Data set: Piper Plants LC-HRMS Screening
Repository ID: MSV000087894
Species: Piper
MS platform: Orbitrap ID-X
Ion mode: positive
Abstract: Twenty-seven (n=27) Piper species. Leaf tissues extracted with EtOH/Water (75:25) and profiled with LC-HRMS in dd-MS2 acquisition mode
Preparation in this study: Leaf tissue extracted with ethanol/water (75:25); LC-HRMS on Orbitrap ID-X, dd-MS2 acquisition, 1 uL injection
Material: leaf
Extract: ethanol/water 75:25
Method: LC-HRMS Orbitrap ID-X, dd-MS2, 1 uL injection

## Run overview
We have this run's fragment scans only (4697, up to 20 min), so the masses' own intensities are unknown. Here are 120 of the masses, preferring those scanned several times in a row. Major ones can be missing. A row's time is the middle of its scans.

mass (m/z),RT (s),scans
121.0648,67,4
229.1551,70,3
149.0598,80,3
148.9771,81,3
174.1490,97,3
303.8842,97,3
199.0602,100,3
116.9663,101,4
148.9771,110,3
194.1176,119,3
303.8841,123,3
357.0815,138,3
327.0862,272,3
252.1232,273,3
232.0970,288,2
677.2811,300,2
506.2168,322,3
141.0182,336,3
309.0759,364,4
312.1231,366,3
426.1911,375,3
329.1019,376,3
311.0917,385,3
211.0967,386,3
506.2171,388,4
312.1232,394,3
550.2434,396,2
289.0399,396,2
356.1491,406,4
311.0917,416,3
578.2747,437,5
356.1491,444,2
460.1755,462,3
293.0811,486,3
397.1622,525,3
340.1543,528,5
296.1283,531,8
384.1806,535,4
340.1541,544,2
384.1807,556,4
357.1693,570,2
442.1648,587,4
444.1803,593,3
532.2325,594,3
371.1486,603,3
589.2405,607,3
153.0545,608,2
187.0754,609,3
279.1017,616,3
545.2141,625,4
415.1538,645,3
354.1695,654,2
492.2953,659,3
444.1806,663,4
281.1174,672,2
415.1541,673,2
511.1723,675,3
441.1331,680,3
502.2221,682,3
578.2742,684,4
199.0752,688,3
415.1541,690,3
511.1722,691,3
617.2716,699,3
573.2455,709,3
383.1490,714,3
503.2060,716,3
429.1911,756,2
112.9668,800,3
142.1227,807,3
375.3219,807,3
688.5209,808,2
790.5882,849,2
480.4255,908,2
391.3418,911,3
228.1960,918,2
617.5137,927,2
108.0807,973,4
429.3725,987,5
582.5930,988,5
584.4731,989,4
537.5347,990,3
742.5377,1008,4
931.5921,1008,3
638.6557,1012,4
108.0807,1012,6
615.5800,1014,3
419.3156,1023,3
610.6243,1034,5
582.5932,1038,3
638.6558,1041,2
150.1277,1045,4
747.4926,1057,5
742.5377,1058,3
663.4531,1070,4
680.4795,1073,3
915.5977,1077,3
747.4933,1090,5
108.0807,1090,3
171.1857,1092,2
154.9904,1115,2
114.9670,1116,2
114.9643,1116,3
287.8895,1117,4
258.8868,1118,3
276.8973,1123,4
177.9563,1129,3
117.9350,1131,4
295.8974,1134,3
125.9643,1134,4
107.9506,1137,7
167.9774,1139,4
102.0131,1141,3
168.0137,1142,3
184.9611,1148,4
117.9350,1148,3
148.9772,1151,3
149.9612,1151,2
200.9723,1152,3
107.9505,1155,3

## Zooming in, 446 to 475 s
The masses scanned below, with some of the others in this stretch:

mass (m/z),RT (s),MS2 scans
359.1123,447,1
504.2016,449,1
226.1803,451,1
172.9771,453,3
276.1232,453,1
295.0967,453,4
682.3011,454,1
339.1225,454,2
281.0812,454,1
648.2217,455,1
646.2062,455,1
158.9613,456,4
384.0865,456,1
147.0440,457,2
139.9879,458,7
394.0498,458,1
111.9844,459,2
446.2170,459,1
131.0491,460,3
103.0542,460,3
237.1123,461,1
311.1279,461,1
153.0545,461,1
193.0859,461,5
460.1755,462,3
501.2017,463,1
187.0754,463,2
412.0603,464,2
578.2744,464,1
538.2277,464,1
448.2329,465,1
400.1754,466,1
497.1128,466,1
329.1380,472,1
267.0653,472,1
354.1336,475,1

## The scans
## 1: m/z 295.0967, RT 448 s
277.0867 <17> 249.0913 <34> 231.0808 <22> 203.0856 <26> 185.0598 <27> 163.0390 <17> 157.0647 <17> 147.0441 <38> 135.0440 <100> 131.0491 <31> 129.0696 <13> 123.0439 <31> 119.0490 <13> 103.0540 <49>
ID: The ion is C18H15O4+.
Annotated peaks: 249.0913 C17H13O2+ (CH2O2 lost) | 231.0808 C17H11O+ (CH2O2 + H2O lost) | 203.0856 C16H11+ (C2H4O4 lost) | 185.0598 C12H9O2+ | 163.0390 C9H7O3+ | 157.0647 C11H9O+ | 147.0441 C9H7O2+ | 135.0440 C8H7O2+ | 131.0491 C9H7O+ | 129.0696 C10H9+ | 123.0439 C7H7O2+ | 119.0490 C8H7O+ | 103.0540 C8H7+

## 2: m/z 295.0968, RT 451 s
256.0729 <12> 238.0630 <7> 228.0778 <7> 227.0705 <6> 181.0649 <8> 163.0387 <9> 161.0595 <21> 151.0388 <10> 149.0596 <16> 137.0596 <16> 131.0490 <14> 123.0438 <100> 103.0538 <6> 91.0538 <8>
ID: The ion is C18H15O4+.
Annotated peaks: 256.0729 C15H12O4+• | 227.0705 C14H11O3+ (C4H4O lost) | 181.0649 C13H9O+ | 163.0387 C9H7O3+ | 161.0595 C10H9O2+ | 151.0388 C8H7O3+ | 149.0596 C9H9O2+ | 137.0596 C8H9O2+ | 131.0490 C9H7O+ | 123.0438 C7H7O2+ | 103.0538 C8H7+ | 91.0538 C7H7+

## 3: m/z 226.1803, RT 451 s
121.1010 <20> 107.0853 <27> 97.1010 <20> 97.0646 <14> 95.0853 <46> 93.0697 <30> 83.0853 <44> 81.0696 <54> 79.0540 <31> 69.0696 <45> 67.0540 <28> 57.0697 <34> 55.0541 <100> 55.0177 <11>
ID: The ion is C13H24NO2+.
Annotated peaks: 121.1010 C9H13+ | 107.0853 C8H11+ | 97.1010 C7H13+ | 97.0646 C6H9O+ | 95.0853 C7H11+ | 93.0697 C7H9+ | 83.0853 C6H11+ | 81.0696 C6H9+ | 79.0540 C6H7+ | 69.0696 C5H9+ | 67.0540 C5H7+ | 57.0697 C4H9+ | 55.0541 C4H7+ | 55.0177 C3H3O+

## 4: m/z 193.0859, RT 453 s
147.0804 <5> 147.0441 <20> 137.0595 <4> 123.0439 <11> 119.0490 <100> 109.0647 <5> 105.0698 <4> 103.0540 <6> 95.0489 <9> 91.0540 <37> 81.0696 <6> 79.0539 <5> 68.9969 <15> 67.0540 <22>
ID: The ion is C11H13O3+.
Annotated peaks: 147.0804 C10H11O+ (CH2O2 lost) | 147.0441 C9H7O2+ (C2H6O lost) | 137.0595 C8H9O2+ (C3H4O lost) | 123.0439 C7H7O2+ (C4H6O lost) | 119.0490 C8H7O+ (C3H6O2 lost) | 109.0647 C7H9O+ (C4H4O2 lost) | 105.0698 C8H9+ (C3H4O3 lost) | 103.0540 C8H7+ (C3H6O3 lost) | 95.0489 C6H7O+ (C5H6O2 lost) | 91.0540 C7H7+ | 81.0696 C6H9+ | 79.0539 C6H7+ | 68.9969 C3HO2+ | 67.0540 C5H7+

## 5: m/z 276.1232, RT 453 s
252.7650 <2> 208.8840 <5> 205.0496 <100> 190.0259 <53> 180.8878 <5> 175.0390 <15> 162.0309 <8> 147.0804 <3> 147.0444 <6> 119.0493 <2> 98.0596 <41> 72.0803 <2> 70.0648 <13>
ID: C15H18NO4+; most likely C15H17NO4 as [M+H]+. No structure assigned.
Annotated peaks: 205.0496 C11H9O4+ (C4H9N lost) | 190.0259 C10H6O4+• | 175.0390 C10H7O3+ | 147.0444 C9H7O2+ | 98.0596 C5H8NO+ | 70.0648 C4H8N+
Possible structures for C15H17NO4 [M+H]+ (probability): COc1cc2c(cc1C=CC(=O)N1CCCC1)OCO2, p=0.49 | COc1cc(C=CC(=O)N2CCCC2)cc2c1OCO2, p=0.05 | not listed, p=0.46

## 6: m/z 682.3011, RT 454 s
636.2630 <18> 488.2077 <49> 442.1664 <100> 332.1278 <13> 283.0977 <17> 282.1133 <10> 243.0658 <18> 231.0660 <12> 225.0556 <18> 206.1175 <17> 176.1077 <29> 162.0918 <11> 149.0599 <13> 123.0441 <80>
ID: By mass alone: 123.0441 C7H7O2+.

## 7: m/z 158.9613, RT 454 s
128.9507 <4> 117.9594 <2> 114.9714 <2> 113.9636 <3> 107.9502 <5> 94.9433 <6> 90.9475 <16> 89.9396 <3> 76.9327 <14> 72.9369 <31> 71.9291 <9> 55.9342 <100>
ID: Likely salt cluster ion.

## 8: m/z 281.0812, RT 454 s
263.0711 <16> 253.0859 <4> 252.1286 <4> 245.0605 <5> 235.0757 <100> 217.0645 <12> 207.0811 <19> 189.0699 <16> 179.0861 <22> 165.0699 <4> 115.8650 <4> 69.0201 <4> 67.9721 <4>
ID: Candidate ion formulas, none certain: C12H18NaO4S+ 0.08. Mass differences fit H2O to 263.0711, CH2O2 to 235.0757, CH2O2 + H2O to 217.0645, C2H2O3 to 207.0811.

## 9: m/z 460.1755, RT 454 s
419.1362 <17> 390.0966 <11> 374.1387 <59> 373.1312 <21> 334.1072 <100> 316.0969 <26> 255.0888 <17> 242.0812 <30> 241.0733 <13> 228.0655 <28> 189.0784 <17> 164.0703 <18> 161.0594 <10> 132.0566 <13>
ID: The ion is C27H26NO6+.
Annotated peaks: 419.1362 C24H21NO6+• | 390.0966 C22H16NO6+ (C5H10 lost) | 374.1387 C23H20NO4+ (C4H6O2 lost) | 373.1312 C23H19NO4+• | 334.1072 C20H16NO4+ | 316.0969 C20H14NO3+ | 255.0888 C15H13NO3+• | 242.0812 C14H12NO3+ | 241.0733 C14H11NO3+• | 228.0655 C13H10NO3+ | 189.0784 C11H11NO2+• | 164.0703 C9H10NO2+ | 161.0594 C10H9O2+ | 132.0566 C9H8O+•

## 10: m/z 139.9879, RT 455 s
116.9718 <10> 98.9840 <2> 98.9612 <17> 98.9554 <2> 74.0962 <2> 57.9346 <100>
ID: Likely inorganic or metal-containing ion.

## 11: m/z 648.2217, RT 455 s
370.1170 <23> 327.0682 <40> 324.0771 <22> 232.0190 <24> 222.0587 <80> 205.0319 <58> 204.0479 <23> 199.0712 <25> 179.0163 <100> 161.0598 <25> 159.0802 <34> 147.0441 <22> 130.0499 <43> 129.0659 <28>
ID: By mass alone: 130.0499 C5H8NO3+, 129.0659 C5H9N2O2+.

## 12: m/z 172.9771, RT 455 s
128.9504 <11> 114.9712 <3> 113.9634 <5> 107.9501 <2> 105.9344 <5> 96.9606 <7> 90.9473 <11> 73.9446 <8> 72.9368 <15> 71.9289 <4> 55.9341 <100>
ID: Likely inorganic or metal-containing ion.

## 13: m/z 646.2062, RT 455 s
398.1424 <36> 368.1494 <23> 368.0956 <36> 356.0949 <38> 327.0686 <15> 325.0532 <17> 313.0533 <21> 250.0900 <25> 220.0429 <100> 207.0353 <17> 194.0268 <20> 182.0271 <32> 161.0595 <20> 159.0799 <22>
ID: No confident match or formula.

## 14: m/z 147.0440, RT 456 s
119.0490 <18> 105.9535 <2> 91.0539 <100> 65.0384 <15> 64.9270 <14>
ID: The ion is C9H7O2+.
Annotated peaks: 119.0490 C8H7O+ (CO lost) | 91.0539 C7H7+ (C2O2 lost) | 65.0384 C5H5+ (C4H2O2 lost)

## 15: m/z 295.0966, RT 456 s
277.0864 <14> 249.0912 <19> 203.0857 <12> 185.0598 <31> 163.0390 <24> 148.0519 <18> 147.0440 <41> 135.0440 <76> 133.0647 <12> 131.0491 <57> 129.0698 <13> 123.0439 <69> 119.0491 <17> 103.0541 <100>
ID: C18H15O4+; most likely C18H14O4 as [M+H]+. No structure assigned.
Annotated peaks: 249.0912 C17H13O2+ (CH2O2 lost) | 203.0857 C16H11+ (C2H4O4 lost) | 185.0598 C12H9O2+ | 163.0390 C9H7O3+ | 148.0519 C9H8O2+• | 147.0440 C9H7O2+ | 135.0440 C8H7O2+ | 133.0647 C9H9O+ | 131.0491 C9H7O+ | 129.0698 C10H9+ | 123.0439 C7H7O2+ | 119.0491 C8H7O+ | 103.0541 C8H7+

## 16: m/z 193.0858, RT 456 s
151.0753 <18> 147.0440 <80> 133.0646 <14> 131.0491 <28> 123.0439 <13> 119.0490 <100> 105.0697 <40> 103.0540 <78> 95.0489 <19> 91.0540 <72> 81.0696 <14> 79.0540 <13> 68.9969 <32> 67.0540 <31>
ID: The ion is C11H13O3+.
Annotated peaks: 151.0753 C9H11O2+ (C2H2O lost) | 147.0440 C9H7O2+ (C2H6O lost) | 133.0646 C9H9O+ (C2H4O2 lost) | 131.0491 C9H7O+ (C2H6O2 lost) | 123.0439 C7H7O2+ (C4H6O lost) | 119.0490 C8H7O+ (C3H6O2 lost) | 105.0697 C8H9+ (C3H4O3 lost) | 103.0540 C8H7+ (C3H6O3 lost) | 95.0489 C6H7O+ (C5H6O2 lost) | 91.0540 C7H7+ | 81.0696 C6H9+ | 79.0540 C6H7+ | 68.9969 C3HO2+ | 67.0540 C5H7+

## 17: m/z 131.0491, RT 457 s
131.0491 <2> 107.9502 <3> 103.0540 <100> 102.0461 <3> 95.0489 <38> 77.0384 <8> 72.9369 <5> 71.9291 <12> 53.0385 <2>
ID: The ion is C9H7O+.
Annotated peaks: 131.0491 precursor | 103.0540 C8H7+ (CO lost) | 77.0384 C6H5+ (C3H2O lost)

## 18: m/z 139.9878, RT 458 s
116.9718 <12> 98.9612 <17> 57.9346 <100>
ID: Likely inorganic or metal-containing ion.

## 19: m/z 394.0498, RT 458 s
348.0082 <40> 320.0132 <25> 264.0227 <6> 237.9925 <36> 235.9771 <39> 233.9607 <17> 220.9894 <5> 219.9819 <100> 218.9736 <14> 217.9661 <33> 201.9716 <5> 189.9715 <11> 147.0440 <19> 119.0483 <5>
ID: Candidate ion formulas, none certain: C16H13FN3O6S+ 0.18. Mass differences fit C2H6O to 348.0082.

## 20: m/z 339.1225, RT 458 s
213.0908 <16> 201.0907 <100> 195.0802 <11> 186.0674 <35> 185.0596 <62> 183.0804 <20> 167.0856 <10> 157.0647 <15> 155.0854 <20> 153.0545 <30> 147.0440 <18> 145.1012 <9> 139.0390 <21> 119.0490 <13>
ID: The ion is C20H19O5+.
Annotated peaks: 213.0908 C14H13O2+ | 201.0907 C13H13O2+ | 195.0802 C14H11O+ | 186.0674 C12H10O2+• | 185.0596 C12H9O2+ | 183.0804 C13H11O+ | 167.0856 C13H11+ | 157.0647 C11H9O+ | 155.0854 C12H11+ | 153.0545 C8H9O3+ | 147.0440 C9H7O2+ | 145.1012 C11H13+ | 139.0390 C7H7O3+ | 119.0490 C8H7O+

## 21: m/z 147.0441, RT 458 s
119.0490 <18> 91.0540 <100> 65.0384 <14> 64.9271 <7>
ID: The ion is C9H7O2+.
Annotated peaks: 119.0490 C8H7O+ (CO lost) | 91.0540 C7H7+ (C2O2 lost) | 65.0384 C5H5+ (C4H2O2 lost)

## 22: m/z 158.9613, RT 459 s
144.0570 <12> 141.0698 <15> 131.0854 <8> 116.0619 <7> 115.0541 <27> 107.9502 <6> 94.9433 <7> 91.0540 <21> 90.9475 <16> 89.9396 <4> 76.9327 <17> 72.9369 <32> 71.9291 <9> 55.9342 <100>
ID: Likely salt cluster ion.

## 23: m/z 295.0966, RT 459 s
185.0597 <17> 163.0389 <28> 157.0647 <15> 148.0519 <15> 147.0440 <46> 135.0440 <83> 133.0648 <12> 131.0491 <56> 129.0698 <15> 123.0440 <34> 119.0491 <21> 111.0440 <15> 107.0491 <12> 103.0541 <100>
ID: The ion is C18H15O4+.
Annotated peaks: 185.0597 C12H9O2+ | 163.0389 C9H7O3+ | 157.0647 C11H9O+ | 148.0519 C9H8O2+• | 147.0440 C9H7O2+ | 135.0440 C8H7O2+ | 133.0648 C9H9O+ | 131.0491 C9H7O+ | 129.0698 C10H9+ | 123.0440 C7H7O2+ | 119.0491 C8H7O+ | 111.0440 C6H7O2+ | 107.0491 C7H7O+ | 103.0541 C8H7+

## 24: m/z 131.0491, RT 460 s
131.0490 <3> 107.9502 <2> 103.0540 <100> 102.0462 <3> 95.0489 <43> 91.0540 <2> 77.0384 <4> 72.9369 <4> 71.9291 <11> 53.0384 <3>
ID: The ion is C9H7O+.
Annotated peaks: 131.0490 precursor | 103.0540 C8H7+ (CO lost) | 77.0384 C6H5+ (C3H2O lost)

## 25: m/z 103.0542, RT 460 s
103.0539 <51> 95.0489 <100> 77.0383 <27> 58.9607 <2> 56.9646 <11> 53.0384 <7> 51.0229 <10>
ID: The ion is C8H7+. Much of the strong signal is not assigned to this ion.

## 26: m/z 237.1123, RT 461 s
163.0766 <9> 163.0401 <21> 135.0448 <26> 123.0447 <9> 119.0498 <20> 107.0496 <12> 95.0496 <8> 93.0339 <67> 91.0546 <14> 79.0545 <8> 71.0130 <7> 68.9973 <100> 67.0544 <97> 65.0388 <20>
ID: C13H17O4+; most likely C13H16O4 as [M+H]+. No structure assigned.
Annotated peaks: 123.0447 C7H7O2+ | 119.0498 C8H7O+ | 107.0496 C7H7O+ | 95.0496 C6H7O+ | 93.0339 C6H5O+ | 91.0546 C7H7+ | 79.0545 C6H7+ | 71.0130 C3H3O2+ | 68.9973 C3HO2+ | 67.0544 C5H7+ | 65.0388 C5H5+

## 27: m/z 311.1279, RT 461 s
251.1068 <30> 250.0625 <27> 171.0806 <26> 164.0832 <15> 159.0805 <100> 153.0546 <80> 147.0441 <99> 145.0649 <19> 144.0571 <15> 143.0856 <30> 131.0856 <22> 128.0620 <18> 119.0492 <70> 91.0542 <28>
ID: The ion is C19H19O4+.
Annotated peaks: 251.1068 C17H15O2+ (C2H4O2 lost) | 250.0625 C16H10O3+• | 171.0806 C12H11O+ | 164.0832 C10H12O2+• | 159.0805 C11H11O+ | 153.0546 C8H9O3+ | 147.0441 C9H7O2+ | 145.0649 C10H9O+ | 144.0571 C10H8O+• | 143.0856 C11H11+ | 131.0856 C10H11+ | 128.0620 C10H8+• | 119.0492 C8H7O+ | 91.0542 C7H7+

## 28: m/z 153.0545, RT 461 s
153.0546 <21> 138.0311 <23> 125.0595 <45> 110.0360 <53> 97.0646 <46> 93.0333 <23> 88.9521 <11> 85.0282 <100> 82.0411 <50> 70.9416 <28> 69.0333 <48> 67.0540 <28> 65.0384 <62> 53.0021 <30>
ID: The ion is C8H9O3+.
Annotated peaks: 153.0546 precursor | 138.0311 C7H6O3+• | 125.0595 C7H9O2+ (CO lost) | 110.0360 C6H6O2+• | 97.0646 C6H9O+ (C2O2 lost) | 93.0333 C6H5O+ (C2H4O2 lost) | 85.0282 C4H5O2+ (C4H4O lost) | 69.0333 C4H5O+ (C4H4O2 lost) | 67.0540 C5H7+ (C3H2O3 lost) | 65.0384 C5H5+ (C3H4O3 lost) | 53.0021 C3HO+

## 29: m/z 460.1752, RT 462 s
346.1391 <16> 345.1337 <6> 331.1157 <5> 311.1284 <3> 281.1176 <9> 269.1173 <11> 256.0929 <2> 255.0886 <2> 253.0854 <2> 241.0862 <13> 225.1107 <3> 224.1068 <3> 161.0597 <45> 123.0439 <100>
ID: Tentative composition C27H26NO6+.
Annotated peaks: 281.1176 C18H17O3+ | 269.1173 C17H17O3+ | 241.0862 C15H13O3+ | 161.0597 C10H9O2+ | 123.0439 C7H7O2+

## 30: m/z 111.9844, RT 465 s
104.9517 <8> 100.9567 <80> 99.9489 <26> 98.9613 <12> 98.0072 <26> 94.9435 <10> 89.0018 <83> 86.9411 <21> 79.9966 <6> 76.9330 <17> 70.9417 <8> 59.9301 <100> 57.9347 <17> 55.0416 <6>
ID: Likely inorganic or metal-containing ion.

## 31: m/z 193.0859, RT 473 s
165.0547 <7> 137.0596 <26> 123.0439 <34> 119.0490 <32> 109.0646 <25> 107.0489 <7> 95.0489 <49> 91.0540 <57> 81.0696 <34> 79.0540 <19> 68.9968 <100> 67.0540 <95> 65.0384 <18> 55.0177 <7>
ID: The ion is C11H13O3+.
Annotated peaks: 165.0547 C9H9O3+ (C2H4 lost) | 137.0596 C8H9O2+ (C3H4O lost) | 123.0439 C7H7O2+ (C4H6O lost) | 119.0490 C8H7O+ (C3H6O2 lost) | 109.0646 C7H9O+ (C4H4O2 lost) | 107.0489 C7H7O+ (C4H6O2 lost) | 95.0489 C6H7O+ (C5H6O2 lost) | 91.0540 C7H7+ | 81.0696 C6H9+ | 79.0540 C6H7+ | 68.9968 C3HO2+ | 67.0540 C5H7+ | 65.0384 C5H5+ | 55.0177 C3H3O+

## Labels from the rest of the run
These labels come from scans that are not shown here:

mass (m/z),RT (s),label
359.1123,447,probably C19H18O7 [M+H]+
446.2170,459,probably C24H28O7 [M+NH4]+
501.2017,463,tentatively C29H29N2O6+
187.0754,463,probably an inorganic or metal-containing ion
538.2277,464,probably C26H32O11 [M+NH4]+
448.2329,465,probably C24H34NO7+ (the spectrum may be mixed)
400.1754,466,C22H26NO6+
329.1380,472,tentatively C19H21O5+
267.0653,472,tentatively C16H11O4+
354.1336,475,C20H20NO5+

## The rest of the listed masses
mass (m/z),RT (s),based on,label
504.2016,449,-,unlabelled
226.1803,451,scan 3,C13H24NO2+
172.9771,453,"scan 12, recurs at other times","probably an inorganic or metal-containing ion (perhaps background, or a peak's tail)"
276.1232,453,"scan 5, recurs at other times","probably C15H17NO4 [M+H]+ (perhaps background, or a peak's tail)"
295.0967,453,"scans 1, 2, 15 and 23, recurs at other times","probably C18H14O4 [M+H]+ (perhaps background, or a peak's tail)"
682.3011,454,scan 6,unlabelled
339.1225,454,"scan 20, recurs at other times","C20H19O5+ (perhaps background, or a peak's tail)"
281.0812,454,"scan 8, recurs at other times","unlabelled (perhaps background, or a peak's tail)"
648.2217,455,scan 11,unlabelled
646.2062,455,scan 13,unlabelled
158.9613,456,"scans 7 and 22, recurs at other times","probably a salt cluster ion (perhaps background, or a peak's tail)"
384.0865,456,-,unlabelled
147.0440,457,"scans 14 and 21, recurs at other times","C9H7O2+ (perhaps background, or a peak's tail)"
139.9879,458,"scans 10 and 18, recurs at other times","probably an inorganic or metal-containing ion (perhaps background, or a peak's tail)"
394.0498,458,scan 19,unlabelled
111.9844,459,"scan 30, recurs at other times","probably an inorganic or metal-containing ion (perhaps background, or a peak's tail)"
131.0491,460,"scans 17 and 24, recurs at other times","C9H7O+ (perhaps background, or a peak's tail)"
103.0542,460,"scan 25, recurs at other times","probably C8H7+ (the spectrum may be mixed) (perhaps background, or a peak's tail)"
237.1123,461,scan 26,probably C13H16O4 [M+H]+
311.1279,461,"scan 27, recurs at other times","C19H19O4+ (perhaps background, or a peak's tail)"
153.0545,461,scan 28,C8H9O3+
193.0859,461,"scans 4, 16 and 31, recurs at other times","C11H13O3+ (perhaps background, or a peak's tail)"
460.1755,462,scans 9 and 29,C27H26NO6+
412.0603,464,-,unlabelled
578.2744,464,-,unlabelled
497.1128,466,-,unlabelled